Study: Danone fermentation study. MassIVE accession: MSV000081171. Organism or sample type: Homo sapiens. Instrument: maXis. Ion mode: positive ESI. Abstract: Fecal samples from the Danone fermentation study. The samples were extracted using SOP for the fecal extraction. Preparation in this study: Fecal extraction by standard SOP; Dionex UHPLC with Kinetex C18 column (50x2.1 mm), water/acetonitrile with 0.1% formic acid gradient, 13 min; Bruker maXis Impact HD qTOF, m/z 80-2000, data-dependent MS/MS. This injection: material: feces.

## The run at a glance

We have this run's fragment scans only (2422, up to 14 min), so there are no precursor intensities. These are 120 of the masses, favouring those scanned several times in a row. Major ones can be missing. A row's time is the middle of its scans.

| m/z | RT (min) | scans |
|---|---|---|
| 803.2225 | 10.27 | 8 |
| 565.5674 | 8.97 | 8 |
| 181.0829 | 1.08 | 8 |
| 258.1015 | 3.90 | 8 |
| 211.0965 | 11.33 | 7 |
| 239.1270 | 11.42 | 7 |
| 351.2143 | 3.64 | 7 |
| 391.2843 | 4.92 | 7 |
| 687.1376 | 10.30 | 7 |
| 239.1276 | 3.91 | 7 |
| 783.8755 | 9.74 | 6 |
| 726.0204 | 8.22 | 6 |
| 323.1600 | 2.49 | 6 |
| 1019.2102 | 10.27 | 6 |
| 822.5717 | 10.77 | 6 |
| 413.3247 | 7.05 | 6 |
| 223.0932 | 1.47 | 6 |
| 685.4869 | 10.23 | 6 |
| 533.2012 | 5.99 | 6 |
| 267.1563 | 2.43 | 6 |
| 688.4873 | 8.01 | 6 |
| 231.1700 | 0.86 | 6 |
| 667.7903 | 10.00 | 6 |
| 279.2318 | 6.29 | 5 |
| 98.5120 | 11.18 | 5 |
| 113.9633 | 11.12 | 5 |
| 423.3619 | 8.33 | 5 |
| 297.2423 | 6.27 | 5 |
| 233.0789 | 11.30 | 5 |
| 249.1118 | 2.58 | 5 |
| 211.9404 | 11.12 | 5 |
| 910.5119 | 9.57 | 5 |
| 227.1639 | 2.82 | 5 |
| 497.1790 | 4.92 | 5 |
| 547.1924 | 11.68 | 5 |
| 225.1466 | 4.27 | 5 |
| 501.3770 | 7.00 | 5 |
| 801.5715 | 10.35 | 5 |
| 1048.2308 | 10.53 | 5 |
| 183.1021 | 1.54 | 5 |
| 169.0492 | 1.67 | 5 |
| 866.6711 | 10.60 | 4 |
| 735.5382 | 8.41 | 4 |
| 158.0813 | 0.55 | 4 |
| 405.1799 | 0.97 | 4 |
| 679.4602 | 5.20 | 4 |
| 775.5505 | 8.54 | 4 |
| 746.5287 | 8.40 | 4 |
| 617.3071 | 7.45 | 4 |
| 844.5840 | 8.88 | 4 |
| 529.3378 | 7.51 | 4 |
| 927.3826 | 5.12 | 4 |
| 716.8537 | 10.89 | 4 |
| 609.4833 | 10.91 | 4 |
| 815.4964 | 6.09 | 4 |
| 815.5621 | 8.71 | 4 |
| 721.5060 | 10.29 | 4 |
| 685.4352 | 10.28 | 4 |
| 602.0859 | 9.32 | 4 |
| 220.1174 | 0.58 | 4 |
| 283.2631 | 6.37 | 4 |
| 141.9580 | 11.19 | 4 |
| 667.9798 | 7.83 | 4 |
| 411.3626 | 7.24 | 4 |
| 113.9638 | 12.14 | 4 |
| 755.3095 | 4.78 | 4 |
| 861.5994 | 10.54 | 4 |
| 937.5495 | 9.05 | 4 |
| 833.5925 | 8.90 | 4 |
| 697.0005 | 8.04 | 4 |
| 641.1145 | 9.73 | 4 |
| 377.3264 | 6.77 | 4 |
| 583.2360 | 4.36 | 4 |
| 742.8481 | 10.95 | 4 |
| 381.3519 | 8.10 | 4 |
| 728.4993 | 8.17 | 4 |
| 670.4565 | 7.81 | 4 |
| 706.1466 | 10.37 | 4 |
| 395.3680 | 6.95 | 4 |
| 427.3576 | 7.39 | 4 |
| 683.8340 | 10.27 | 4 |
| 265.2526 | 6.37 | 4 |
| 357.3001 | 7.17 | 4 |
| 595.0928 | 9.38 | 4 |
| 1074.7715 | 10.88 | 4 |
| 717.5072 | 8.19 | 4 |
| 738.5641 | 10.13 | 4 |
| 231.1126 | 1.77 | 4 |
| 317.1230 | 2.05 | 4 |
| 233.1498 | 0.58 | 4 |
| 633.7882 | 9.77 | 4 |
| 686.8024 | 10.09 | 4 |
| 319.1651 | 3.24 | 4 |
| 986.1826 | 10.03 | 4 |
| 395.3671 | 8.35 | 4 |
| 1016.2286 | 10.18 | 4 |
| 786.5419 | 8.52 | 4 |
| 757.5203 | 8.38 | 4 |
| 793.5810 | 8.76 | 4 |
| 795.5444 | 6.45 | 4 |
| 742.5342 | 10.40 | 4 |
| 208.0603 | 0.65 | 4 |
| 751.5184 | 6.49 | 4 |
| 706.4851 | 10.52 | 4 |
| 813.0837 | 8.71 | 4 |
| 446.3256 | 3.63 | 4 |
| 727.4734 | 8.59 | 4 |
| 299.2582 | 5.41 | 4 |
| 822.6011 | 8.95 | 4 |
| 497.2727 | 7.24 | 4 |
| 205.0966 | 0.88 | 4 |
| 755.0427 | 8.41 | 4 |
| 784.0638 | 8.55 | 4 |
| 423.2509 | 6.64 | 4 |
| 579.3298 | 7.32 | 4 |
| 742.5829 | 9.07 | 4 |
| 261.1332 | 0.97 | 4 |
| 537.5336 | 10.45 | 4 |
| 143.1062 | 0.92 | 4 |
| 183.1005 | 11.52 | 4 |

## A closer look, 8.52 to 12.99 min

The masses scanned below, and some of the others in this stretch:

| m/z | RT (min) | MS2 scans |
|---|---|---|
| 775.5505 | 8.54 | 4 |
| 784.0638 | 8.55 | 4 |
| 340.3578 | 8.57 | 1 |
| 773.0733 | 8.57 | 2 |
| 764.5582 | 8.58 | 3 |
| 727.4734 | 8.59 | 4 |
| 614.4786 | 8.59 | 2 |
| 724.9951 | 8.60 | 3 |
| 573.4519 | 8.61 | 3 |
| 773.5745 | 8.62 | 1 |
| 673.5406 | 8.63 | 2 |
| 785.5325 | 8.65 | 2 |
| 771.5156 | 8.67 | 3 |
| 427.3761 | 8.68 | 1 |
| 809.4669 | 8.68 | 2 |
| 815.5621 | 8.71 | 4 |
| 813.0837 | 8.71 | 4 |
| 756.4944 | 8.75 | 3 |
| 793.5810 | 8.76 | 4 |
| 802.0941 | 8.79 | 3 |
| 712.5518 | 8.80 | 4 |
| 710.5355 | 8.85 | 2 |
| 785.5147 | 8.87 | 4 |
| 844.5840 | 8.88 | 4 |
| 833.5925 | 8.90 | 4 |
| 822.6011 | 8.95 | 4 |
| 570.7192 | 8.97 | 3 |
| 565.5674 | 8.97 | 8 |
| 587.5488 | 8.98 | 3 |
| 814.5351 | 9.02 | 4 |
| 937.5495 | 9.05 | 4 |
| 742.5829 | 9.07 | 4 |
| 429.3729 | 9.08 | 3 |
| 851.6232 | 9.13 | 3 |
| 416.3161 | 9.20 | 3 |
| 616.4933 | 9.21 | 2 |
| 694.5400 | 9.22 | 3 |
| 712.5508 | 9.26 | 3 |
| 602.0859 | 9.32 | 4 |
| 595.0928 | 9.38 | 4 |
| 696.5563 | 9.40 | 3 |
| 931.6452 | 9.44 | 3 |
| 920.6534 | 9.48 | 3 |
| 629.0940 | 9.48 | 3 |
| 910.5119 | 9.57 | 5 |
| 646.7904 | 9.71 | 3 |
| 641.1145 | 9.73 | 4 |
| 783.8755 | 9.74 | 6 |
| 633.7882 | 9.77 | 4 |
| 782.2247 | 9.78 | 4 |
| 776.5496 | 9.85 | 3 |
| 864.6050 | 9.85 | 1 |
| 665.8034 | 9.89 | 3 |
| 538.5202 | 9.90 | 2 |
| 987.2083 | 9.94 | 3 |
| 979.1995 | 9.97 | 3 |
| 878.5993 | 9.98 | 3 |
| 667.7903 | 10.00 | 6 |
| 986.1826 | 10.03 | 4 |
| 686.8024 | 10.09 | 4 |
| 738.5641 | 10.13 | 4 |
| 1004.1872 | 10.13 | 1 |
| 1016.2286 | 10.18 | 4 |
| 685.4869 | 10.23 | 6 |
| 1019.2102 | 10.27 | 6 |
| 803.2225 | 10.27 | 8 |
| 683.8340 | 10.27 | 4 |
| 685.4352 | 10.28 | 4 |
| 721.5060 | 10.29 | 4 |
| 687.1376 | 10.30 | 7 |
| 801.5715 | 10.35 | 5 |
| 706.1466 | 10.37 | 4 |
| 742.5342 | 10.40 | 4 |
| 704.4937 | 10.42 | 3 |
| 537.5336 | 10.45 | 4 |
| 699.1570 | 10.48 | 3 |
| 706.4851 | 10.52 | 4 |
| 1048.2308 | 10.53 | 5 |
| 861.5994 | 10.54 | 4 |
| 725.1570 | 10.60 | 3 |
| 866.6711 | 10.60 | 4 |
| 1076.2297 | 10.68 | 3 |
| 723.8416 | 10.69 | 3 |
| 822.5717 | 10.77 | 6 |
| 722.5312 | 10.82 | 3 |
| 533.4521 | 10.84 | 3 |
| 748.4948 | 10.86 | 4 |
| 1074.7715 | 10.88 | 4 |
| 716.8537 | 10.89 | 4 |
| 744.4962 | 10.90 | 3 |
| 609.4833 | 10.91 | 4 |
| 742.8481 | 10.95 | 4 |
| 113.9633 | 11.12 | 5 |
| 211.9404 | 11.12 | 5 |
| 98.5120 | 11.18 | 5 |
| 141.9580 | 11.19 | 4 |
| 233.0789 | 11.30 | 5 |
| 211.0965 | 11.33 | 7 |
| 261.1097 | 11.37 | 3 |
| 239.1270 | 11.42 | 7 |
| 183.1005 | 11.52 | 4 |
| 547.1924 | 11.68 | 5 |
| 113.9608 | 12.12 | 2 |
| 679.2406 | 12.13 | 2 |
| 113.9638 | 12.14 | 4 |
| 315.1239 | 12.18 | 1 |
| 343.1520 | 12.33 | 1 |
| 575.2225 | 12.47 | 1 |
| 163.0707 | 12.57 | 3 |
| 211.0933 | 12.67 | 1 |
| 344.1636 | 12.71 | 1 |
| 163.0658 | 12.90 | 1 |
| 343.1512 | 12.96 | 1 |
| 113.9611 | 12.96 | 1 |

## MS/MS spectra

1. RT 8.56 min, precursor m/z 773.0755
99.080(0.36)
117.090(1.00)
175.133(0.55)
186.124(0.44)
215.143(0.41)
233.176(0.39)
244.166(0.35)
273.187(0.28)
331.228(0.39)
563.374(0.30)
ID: Formula: undetermined. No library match.

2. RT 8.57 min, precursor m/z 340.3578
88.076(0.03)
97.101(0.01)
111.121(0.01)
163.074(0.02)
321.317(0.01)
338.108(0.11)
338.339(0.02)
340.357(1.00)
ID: Tentative composition C22H46NO+.

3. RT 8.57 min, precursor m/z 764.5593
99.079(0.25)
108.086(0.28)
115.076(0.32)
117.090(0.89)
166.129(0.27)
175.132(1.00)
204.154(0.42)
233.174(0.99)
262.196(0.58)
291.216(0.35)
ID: Tentative composition C44H79NO7P+. This scan alone may not settle the call.

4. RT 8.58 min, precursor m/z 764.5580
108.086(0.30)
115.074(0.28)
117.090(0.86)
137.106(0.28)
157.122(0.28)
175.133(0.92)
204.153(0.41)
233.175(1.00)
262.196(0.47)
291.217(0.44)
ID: Tentatively the lipid PC 36:4 (C44H80NO8P, [M+H-H2O]+). This scan alone may not settle the call. (p = 0.68).
Peaks: 117.090: C6H13O2+; 157.122: C9H17O2+; 175.133: C9H19O3+; 233.175: C12H25O4+

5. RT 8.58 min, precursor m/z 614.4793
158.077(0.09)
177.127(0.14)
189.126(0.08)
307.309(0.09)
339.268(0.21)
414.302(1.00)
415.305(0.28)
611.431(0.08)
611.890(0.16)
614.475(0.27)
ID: Tentative composition C38H64NO5+. This ion alone may not settle the call.

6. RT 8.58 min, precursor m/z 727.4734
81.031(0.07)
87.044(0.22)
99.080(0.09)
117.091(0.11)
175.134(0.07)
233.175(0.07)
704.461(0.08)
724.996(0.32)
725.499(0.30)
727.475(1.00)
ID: By mass alone: 117.091 C6H13O2+, 87.044 C4H7O2+. Formula: undetermined. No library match.

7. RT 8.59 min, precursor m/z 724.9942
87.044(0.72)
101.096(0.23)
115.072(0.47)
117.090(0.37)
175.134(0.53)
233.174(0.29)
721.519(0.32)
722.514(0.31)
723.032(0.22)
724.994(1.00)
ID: By mass alone: 101.096 C6H13O+, 87.044 C4H7O2+. Formula: undetermined. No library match.

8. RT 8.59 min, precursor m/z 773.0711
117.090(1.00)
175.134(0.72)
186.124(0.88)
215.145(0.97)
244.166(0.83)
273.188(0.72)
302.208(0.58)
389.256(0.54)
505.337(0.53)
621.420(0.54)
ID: Formula: undetermined. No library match.

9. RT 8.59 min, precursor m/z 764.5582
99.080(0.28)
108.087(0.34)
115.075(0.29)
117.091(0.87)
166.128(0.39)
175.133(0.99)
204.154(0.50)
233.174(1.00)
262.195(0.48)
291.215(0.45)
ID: Tentatively the lipid PC 36:4 (C44H80NO8P, [M+H-H2O]+). This scan alone may not settle the call. (p = 0.67).
Peaks: 99.080: C6H11O+; 115.075: C6H11O2+; 117.091: C6H13O2+; 175.133: C9H19O3+; 233.174: C12H25O4+

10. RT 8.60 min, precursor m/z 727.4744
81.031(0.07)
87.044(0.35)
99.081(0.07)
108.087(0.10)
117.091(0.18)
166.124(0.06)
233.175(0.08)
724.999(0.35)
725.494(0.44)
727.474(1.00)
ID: By mass alone: 99.081 C6H11O+, 87.044 C4H7O2+. Formula: undetermined. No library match.

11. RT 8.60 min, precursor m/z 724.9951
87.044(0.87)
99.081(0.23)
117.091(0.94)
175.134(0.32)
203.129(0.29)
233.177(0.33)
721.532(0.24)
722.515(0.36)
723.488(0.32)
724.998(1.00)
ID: By mass alone: 117.091 C6H13O2+, 99.081 C6H11O+, 87.044 C4H7O2+. Formula: undetermined. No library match.

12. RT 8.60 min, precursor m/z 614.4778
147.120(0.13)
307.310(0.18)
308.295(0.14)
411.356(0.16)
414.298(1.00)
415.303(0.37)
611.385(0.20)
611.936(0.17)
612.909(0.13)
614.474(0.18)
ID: Tentative composition C38H64NO5+.

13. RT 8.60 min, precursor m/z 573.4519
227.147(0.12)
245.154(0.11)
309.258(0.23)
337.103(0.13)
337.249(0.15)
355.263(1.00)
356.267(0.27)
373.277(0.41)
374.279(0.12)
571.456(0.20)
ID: The ion is C36H61O5+. (p = 0.91).
Peaks: 245.154: C16H21O2+; 309.258: C23H33+; 355.263: C24H35O2+

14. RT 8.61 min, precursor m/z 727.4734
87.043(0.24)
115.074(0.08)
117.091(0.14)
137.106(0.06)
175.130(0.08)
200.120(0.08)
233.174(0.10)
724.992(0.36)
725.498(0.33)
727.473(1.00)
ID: By mass alone: 137.106 C8H13N2+, 117.091 C6H13O2+, 87.043 C4H7O2+. Formula: undetermined. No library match.

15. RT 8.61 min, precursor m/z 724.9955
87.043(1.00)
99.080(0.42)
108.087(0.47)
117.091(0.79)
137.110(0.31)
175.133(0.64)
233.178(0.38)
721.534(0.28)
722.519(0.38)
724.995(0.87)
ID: By mass alone: 117.091 C6H13O2+, 87.043 C4H7O2+. Formula: undetermined. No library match.

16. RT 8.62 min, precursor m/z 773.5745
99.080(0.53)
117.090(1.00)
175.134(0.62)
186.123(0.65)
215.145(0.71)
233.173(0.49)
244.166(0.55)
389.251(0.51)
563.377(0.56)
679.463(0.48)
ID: Formula: undetermined. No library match.

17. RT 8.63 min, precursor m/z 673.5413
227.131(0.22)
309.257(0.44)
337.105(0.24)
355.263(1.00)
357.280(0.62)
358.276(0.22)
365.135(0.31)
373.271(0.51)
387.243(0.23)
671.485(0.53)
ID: Tentative composition C42H73O6+.

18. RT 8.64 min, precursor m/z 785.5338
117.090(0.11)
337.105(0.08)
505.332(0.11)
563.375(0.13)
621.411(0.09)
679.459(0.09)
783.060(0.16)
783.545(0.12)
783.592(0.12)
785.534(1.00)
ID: Formula: undetermined. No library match.

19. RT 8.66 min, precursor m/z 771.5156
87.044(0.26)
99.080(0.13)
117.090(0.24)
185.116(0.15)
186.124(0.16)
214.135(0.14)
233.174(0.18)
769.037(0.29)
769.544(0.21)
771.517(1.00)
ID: By mass alone: 87.044 C4H7O2+. Formula: undetermined. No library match.

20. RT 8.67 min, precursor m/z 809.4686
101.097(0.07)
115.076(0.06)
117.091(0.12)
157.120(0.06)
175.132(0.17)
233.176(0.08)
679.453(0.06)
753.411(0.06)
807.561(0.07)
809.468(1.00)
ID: Tentative composition C43H69O14+.

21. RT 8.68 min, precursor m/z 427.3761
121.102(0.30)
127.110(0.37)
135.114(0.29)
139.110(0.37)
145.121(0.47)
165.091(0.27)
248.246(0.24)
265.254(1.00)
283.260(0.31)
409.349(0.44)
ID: Tentative composition C26H51O4+. This scan alone may not settle the call. Much of the strong signal is not assigned to this ion.

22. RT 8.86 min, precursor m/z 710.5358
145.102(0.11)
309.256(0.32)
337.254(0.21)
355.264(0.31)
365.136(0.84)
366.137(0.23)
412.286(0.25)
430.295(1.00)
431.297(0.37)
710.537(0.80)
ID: Ion C44H72NO6+, likely [M+H]+ of C44H71NO6; structure open. (p = 0.96). Likely class: Steroids and steroid derivatives.
Peaks: 145.102: C11H13+; 309.256: C23H33+; 337.254: C24H33O+; 355.264: C24H35O2+; 365.136: C22H21O5+; 412.286: C26H38NO3+; 430.295: C26H40NO4+
Candidates for C44H71NO6 [M+H]+, with the chance of each: CCCCCC=CCC=CCCCCCCCC(=O)OC1CCC2(C)C(CCC3C2CC(=O)C2(C)C(C(C)CCC(=O)NCC(=O)O)CCC32)C1 (in silico) (17%); something else (83%)

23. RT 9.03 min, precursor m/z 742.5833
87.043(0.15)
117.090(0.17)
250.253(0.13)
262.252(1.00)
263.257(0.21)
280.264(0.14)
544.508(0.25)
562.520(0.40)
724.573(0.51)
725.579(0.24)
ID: Ion C42H80NO9+, likely [M+H]+ of C42H79NO9; structure open. (p = 0.97). Likely class: Sphingolipids.
Peaks: 87.043: C4H7O2+; 117.090: C6H13O2+; 250.253: C17H32N+; 262.252: C18H32N+; 280.264: C18H34NO+; 544.508: C36H66NO2+ loss of C6H14O7; 562.520: C36H68NO3+ loss of C6H12O6; 724.573: C42H78NO8+ loss of H2O

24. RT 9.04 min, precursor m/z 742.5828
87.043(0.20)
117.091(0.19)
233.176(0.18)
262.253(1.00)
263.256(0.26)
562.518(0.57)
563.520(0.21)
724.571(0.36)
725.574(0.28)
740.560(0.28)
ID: Ion C42H80NO9+, likely [M+H]+ of C42H79NO9; structure open. (p = 0.95). Likely class: Sphingolipids.
Peaks: 87.043: C4H7O2+; 117.091: C6H13O2+; 233.176: C12H25O4+; 262.253: C18H32N+; 562.518: C36H68NO3+ loss of C6H12O6; 724.571: C42H78NO8+ loss of H2O

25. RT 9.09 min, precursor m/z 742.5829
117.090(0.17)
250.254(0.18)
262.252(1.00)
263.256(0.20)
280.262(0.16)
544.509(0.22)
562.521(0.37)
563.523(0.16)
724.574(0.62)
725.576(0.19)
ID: Ion C42H80NO9+, likely [M+H]+ of C42H79NO9; structure open. (p = 0.97). Likely class: Sphingolipids.
Peaks: 117.090: C6H13O2+; 262.252: C18H32N+; 280.262: C18H34NO+; 544.509: C36H66NO2+ loss of C6H14O7; 562.521: C36H68NO3+ loss of C6H12O6; 724.574: C42H78NO8+ loss of H2O

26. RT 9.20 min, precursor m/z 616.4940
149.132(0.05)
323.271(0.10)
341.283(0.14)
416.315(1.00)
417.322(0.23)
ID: Ion C38H66NO5+, likely [M+H]+ of C38H65NO5; structure open. (p = 0.94). Likely class: Steroids and steroid derivatives.
Peaks: 149.132: C11H17+; 323.271: C24H35+; 341.283: C24H37O+; 416.315: C26H42NO3+; 417.322: C26H43NO3+•
Candidates for C38H65NO5 [M+H]+, with the chance of each: CCCCCCCCCCCC(=O)OC1CCC2(C)C(CCC3C2CCC2(C)C(C(C)CCC(=O)NCC(=O)O)CCC32)C1 (48%); CCCCCCCCCCCC(=O)OC1CC2C(CCC3CCCCC32C)C2CCC(C(C)CCC(=O)NCC(=O)O)C12C (in silico) (4%); something else (48%)

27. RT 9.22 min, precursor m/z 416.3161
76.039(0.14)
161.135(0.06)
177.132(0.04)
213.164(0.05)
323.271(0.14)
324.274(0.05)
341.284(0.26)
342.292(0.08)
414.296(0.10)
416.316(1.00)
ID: The ion is C26H42NO3+. (p = 0.99). Likely class: Steroids and steroid derivatives. May be an in-source fragment.
Peaks: 76.039: C2H6NO2+; 213.164: C16H21+; 323.271: C24H35+ loss of C2H7NO3; 341.284: C24H37O+ loss of C2H5NO2; 342.292: C24H38O+•; 416.316: C26H42NO3+ precursor

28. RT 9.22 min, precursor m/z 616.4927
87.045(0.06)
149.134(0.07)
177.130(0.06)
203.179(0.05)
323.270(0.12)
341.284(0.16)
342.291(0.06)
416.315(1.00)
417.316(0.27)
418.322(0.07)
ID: Tentative composition C38H66NO5+. This ion alone may not settle the call. (p = 0.52).
Peaks: 87.045: C4H7O2+; 203.179: C15H23+; 341.284: C24H37O+; 416.315: C26H42NO3+

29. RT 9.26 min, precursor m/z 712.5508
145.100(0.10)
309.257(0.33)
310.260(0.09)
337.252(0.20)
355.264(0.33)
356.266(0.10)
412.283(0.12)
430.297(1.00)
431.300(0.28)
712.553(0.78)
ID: Ion C44H74NO6+, likely [M+H]+ of C44H73NO6; structure open. (p = 0.91). Likely class: Steroids and steroid derivatives.
Peaks: 145.100: C11H13+; 309.257: C23H33+; 337.252: C24H33O+; 355.264: C24H35O2+; 412.283: C26H38NO3+; 430.297: C26H40NO4+; 712.553: C44H74NO6+ precursor
Candidates for C44H73NO6 [M+H]+, with the chance of each: CCCCCCCCC=CCCCCCCCC(=O)OC1CCC2(C)C(CCC3C2CC(=O)C2(C)C(C(C)CCC(=O)NCC(=O)O)CCC32)C1 (in silico) (16%); something else (84%)

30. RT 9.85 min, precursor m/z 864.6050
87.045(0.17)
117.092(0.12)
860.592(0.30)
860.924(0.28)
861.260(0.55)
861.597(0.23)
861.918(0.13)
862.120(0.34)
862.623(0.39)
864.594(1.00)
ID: By mass alone: 87.045 C4H7O2+. Formula: undetermined. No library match.

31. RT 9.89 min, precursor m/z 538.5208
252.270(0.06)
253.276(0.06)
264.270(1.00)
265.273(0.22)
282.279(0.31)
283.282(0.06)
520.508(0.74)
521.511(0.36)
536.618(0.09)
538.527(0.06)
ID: ceramide; Cer 18:1;O2/16:0; C34H67NO3; [M+H]+.
Peaks: 282.279: C18H36NO+; 520.508: C34H66NO2+ loss of H2O

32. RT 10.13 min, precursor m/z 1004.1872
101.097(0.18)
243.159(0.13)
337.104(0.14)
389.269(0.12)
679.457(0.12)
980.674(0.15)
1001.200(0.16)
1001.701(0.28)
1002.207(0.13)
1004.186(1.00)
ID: Formula: undetermined. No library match.

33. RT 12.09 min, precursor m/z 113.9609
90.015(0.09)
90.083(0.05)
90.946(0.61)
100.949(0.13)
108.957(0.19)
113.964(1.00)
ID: Reads as inorganic or metal-containing ion. This scan alone may not settle the call. (p = 0.54)

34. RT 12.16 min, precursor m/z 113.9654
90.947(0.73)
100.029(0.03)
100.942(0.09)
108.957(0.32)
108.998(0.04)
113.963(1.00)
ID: Likely iron adduct ion: FeC2H4NO+. (p = 0.96)

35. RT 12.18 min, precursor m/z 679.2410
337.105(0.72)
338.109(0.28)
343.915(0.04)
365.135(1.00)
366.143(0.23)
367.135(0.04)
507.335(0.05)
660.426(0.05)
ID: Ion C35H35N8O5S+, likely [M+H]+ of C35H34N8O5S; structure open. This scan alone may not settle the call. (p = 0.71).
Peaks: 367.135: C22H23O3S+
Candidates for C35H34N8O5S [M+H]+, with the chance of each: [C-]#[N+]C(=Cc1cc2c(s1)-c1ccc(N(C)CCOC(=O)NCc3ccc(COc4nc(N)nc5nc[nH]c45)cc3)cc1C2(C)C)C(=O)OC (28%); COC(=O)C(C#N)=Cc1cc2c(s1)-c1ccc(N(C)CCOC(=O)NCc3ccc(COc4nc(N)nc5nc[nH]c45)cc3)cc1C2(C)C (15%); something else (57%)

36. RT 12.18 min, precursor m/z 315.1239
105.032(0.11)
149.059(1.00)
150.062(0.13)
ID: Likely Diethylene glycol dibenzoate, O=C(OCCOCCOC(=O)c1ccccc1)c1ccccc1 or a close isomer (C18H18O5, [M+H]+). (p = 0.89).
Peaks: 105.032: C7H5O+; 149.059: C9H9O2+ loss of C9H10O3
Candidates for C18H18O5 [M+H]+, with the chance of each: Diethylene glycol dibenzoate, O=C(OCCOCCOC(=O)c1ccccc1)c1ccccc1 (42%); something else (58%)

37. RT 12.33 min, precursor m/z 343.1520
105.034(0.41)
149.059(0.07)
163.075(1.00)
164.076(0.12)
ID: Likely Di(propylene glycol) dibenzoate, CC(COCC(C)OC(=O)c1ccccc1)OC(=O)c1ccccc1 or a close isomer (C20H22O5, [M+H]+). (p = 0.82). Likely class: Benzene and substituted derivatives.
Peaks: 105.034: C7H5O+; 149.059: C9H9O2+ loss of C11H14O3; 163.075: C10H11O2+ loss of C10H12O3
Candidates for C20H22O5 [M+H]+, with the chance of each: Di(propylene glycol) dibenzoate, CC(COCC(C)OC(=O)c1ccccc1)OC(=O)c1ccccc1 (30%); 2-(2-benzoyloxypropoxy)propyl benzoate, CC(COC(=O)c1ccccc1)OCC(C)OC(=O)c1ccccc1 (11%); 3-(3-benzoyloxypropoxy)propyl benzoate, O=C(OCCCOCCCOC(=O)c1ccccc1)c1ccccc1 (10%); 2-(1-benzoyloxypropan-2-yloxy)propyl benzoate, CC(COC(=O)c1ccccc1)OC(C)COC(=O)c1ccccc1 (9%); something else (40%)

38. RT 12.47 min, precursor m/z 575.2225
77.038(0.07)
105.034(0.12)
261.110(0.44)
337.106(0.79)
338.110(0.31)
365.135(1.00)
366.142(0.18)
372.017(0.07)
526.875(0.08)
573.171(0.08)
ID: Ion C31H36NaO9+, likely [M+Na]+ of C31H36O9; structure open. (p = 0.73).
Peaks: 77.038: C6H5+; 105.034: C7H5O+; 337.106: C20H17O5+; 365.135: C20H22NaO5+; 366.142: C20H23NaO5+•

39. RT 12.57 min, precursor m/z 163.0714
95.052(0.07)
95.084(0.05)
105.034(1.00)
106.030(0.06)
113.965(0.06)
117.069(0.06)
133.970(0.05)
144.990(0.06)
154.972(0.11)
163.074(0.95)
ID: By mass alone: 95.084 C7H11+. Formula: undetermined. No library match.

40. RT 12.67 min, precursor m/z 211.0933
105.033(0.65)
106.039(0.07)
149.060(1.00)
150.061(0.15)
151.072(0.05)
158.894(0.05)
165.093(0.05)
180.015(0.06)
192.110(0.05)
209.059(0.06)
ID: Tentative composition C9H16NaO4+. This scan alone may not settle the call.

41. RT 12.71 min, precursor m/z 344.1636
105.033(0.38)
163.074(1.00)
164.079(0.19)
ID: Formula candidates: C15H26N3O4S+ 0.18. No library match.

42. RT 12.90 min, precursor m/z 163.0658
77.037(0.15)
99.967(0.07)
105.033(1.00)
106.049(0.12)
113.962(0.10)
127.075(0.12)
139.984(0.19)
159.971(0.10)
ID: Formula: undetermined. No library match.

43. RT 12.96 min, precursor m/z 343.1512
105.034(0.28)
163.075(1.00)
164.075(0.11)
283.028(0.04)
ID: Formula candidates: C13H28O8P+ 0.24. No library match.

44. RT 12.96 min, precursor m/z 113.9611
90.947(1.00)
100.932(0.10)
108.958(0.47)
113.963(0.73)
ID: Reads as inorganic or metal-containing ion. (p = 0.80)

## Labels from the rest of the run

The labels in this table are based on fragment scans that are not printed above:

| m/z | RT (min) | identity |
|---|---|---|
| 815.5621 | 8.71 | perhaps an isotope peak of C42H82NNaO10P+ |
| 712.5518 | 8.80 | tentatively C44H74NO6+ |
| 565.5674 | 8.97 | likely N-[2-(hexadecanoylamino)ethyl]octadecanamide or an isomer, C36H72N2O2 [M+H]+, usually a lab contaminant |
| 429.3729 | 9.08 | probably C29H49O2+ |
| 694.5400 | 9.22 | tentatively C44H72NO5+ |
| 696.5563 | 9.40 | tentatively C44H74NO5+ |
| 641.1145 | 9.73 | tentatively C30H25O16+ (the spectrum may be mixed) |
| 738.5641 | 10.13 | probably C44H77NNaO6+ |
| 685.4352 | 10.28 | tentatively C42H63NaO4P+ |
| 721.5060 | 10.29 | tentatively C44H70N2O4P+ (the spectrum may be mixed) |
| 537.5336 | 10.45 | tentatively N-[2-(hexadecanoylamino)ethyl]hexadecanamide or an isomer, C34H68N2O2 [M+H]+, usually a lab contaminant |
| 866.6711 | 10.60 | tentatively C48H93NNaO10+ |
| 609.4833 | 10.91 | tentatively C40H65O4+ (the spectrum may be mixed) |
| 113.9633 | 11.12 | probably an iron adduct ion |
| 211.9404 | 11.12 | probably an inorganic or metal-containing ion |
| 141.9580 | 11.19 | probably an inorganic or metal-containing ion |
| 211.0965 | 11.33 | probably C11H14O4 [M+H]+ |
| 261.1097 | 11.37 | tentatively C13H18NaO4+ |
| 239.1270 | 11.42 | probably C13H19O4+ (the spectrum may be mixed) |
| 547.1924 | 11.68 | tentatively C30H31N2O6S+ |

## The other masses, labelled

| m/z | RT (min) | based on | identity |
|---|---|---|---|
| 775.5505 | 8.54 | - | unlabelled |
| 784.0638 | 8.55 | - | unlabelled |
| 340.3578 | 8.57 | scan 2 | tentatively C22H46NO+ |
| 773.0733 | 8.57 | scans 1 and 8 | unlabelled |
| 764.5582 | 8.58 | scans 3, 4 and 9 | tentatively PC 36:4, C44H80NO8P [M+H-H2O]+ |
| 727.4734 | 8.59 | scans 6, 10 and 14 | unlabelled |
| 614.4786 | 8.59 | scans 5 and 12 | tentatively C38H64NO5+ |
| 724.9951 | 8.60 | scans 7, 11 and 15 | unlabelled |
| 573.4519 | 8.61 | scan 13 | C36H61O5+ |
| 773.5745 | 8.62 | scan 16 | unlabelled |
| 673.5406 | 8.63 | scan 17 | tentatively C42H73O6+ |
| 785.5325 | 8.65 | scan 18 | unlabelled |
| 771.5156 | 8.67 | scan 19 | unlabelled |
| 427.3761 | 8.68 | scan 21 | tentatively C26H51O4+ (the spectrum may be mixed) |
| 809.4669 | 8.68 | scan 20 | tentatively C43H69O14+ |
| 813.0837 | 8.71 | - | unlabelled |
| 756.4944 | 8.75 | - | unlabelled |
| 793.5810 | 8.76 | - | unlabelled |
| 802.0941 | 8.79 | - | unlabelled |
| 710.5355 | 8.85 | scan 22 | probably C44H71NO6 [M+H]+ |
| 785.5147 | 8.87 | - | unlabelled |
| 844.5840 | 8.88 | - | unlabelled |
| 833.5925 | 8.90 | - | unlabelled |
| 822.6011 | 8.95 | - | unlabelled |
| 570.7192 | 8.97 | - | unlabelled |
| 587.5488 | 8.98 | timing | probably [M+Na]+ of the molecule that gives 565.5674 (likely N-[2-(hexadecanoylamino)ethyl]octadecanamide or an isomer), usually a lab contaminant |
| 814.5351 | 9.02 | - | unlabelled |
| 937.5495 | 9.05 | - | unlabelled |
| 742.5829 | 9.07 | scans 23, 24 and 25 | probably C42H79NO9 [M+H]+ |
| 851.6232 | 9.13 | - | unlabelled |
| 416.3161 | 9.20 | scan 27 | C26H42NO3+ |
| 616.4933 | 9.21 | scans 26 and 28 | probably C38H65NO5 [M+H]+ |
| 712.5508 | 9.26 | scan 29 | probably C44H73NO6 [M+H]+ |
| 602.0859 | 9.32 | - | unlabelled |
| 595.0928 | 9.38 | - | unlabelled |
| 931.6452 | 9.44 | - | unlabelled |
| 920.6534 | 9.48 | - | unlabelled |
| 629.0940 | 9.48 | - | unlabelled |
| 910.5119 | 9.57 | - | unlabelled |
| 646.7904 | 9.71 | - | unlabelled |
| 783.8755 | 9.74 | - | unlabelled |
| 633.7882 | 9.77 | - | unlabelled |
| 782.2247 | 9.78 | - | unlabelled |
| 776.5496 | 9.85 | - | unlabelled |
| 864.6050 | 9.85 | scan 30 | unlabelled |
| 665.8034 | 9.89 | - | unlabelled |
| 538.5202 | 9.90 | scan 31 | Cer 18:1;O2/16:0, C34H67NO3 [M+H]+ |
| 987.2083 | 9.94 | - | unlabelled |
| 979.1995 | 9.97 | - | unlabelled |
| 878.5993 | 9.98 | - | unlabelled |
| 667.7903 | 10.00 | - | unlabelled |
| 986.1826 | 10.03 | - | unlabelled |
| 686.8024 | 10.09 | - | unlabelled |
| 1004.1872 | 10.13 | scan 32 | unlabelled |
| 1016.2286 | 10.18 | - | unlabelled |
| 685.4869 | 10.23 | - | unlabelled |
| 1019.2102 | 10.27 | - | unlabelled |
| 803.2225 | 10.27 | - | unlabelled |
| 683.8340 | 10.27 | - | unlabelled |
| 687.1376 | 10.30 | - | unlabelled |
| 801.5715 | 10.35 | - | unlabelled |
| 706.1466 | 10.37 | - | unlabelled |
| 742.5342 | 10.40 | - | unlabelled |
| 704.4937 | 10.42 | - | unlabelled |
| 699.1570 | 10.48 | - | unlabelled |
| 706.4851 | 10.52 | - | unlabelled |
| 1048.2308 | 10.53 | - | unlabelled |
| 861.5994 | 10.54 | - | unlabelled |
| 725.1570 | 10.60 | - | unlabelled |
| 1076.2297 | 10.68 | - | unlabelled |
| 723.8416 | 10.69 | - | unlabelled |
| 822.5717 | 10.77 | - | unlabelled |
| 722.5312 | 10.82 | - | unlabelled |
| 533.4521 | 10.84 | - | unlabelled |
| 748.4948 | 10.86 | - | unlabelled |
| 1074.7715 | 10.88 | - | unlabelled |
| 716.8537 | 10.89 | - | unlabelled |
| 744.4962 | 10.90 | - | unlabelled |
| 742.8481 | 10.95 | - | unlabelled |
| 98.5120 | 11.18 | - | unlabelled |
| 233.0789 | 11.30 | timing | probably [M+Na]+ of the molecule that gives 211.0965 (C11H14O4) |
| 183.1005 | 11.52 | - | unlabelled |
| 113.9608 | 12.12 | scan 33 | probably an inorganic or metal-containing ion |
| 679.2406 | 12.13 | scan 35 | probably C35H34N8O5S [M+H]+ |
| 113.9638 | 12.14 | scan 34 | probably an iron adduct ion |
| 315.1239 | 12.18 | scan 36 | likely Diethylene glycol dibenzoate or an isomer, C18H18O5 [M+H]+, usually a lab contaminant |
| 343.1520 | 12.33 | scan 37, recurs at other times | likely Di(propylene glycol) dibenzoate or an isomer, C20H22O5 [M+H]+, usually a lab contaminant (perhaps background, or a peak's tail) |
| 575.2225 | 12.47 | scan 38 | probably C31H36O9 [M+Na]+ |
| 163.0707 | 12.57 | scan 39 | unlabelled |
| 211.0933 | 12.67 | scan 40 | tentatively C9H16NaO4+ |
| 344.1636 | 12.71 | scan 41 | unlabelled |
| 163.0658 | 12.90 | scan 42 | unlabelled |
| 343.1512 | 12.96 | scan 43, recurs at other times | unlabelled (perhaps background, or a peak's tail) |
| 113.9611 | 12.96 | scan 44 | probably an inorganic or metal-containing ion |

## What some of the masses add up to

- At 8.97 min, 2 masses probably come from one molecule, likely N-[2-(hexadecanoylamino)ethyl]octadecanamide or an isomer (C36H72N2O2), usually a lab contaminant: 565.5674 [M+H]+ and 587.5488 [M+Na]+.
- At 11.33 min, 2 masses probably come from one molecule, C11H14O4: 211.0965 [M+H]+ and 233.0789 [M+Na]+.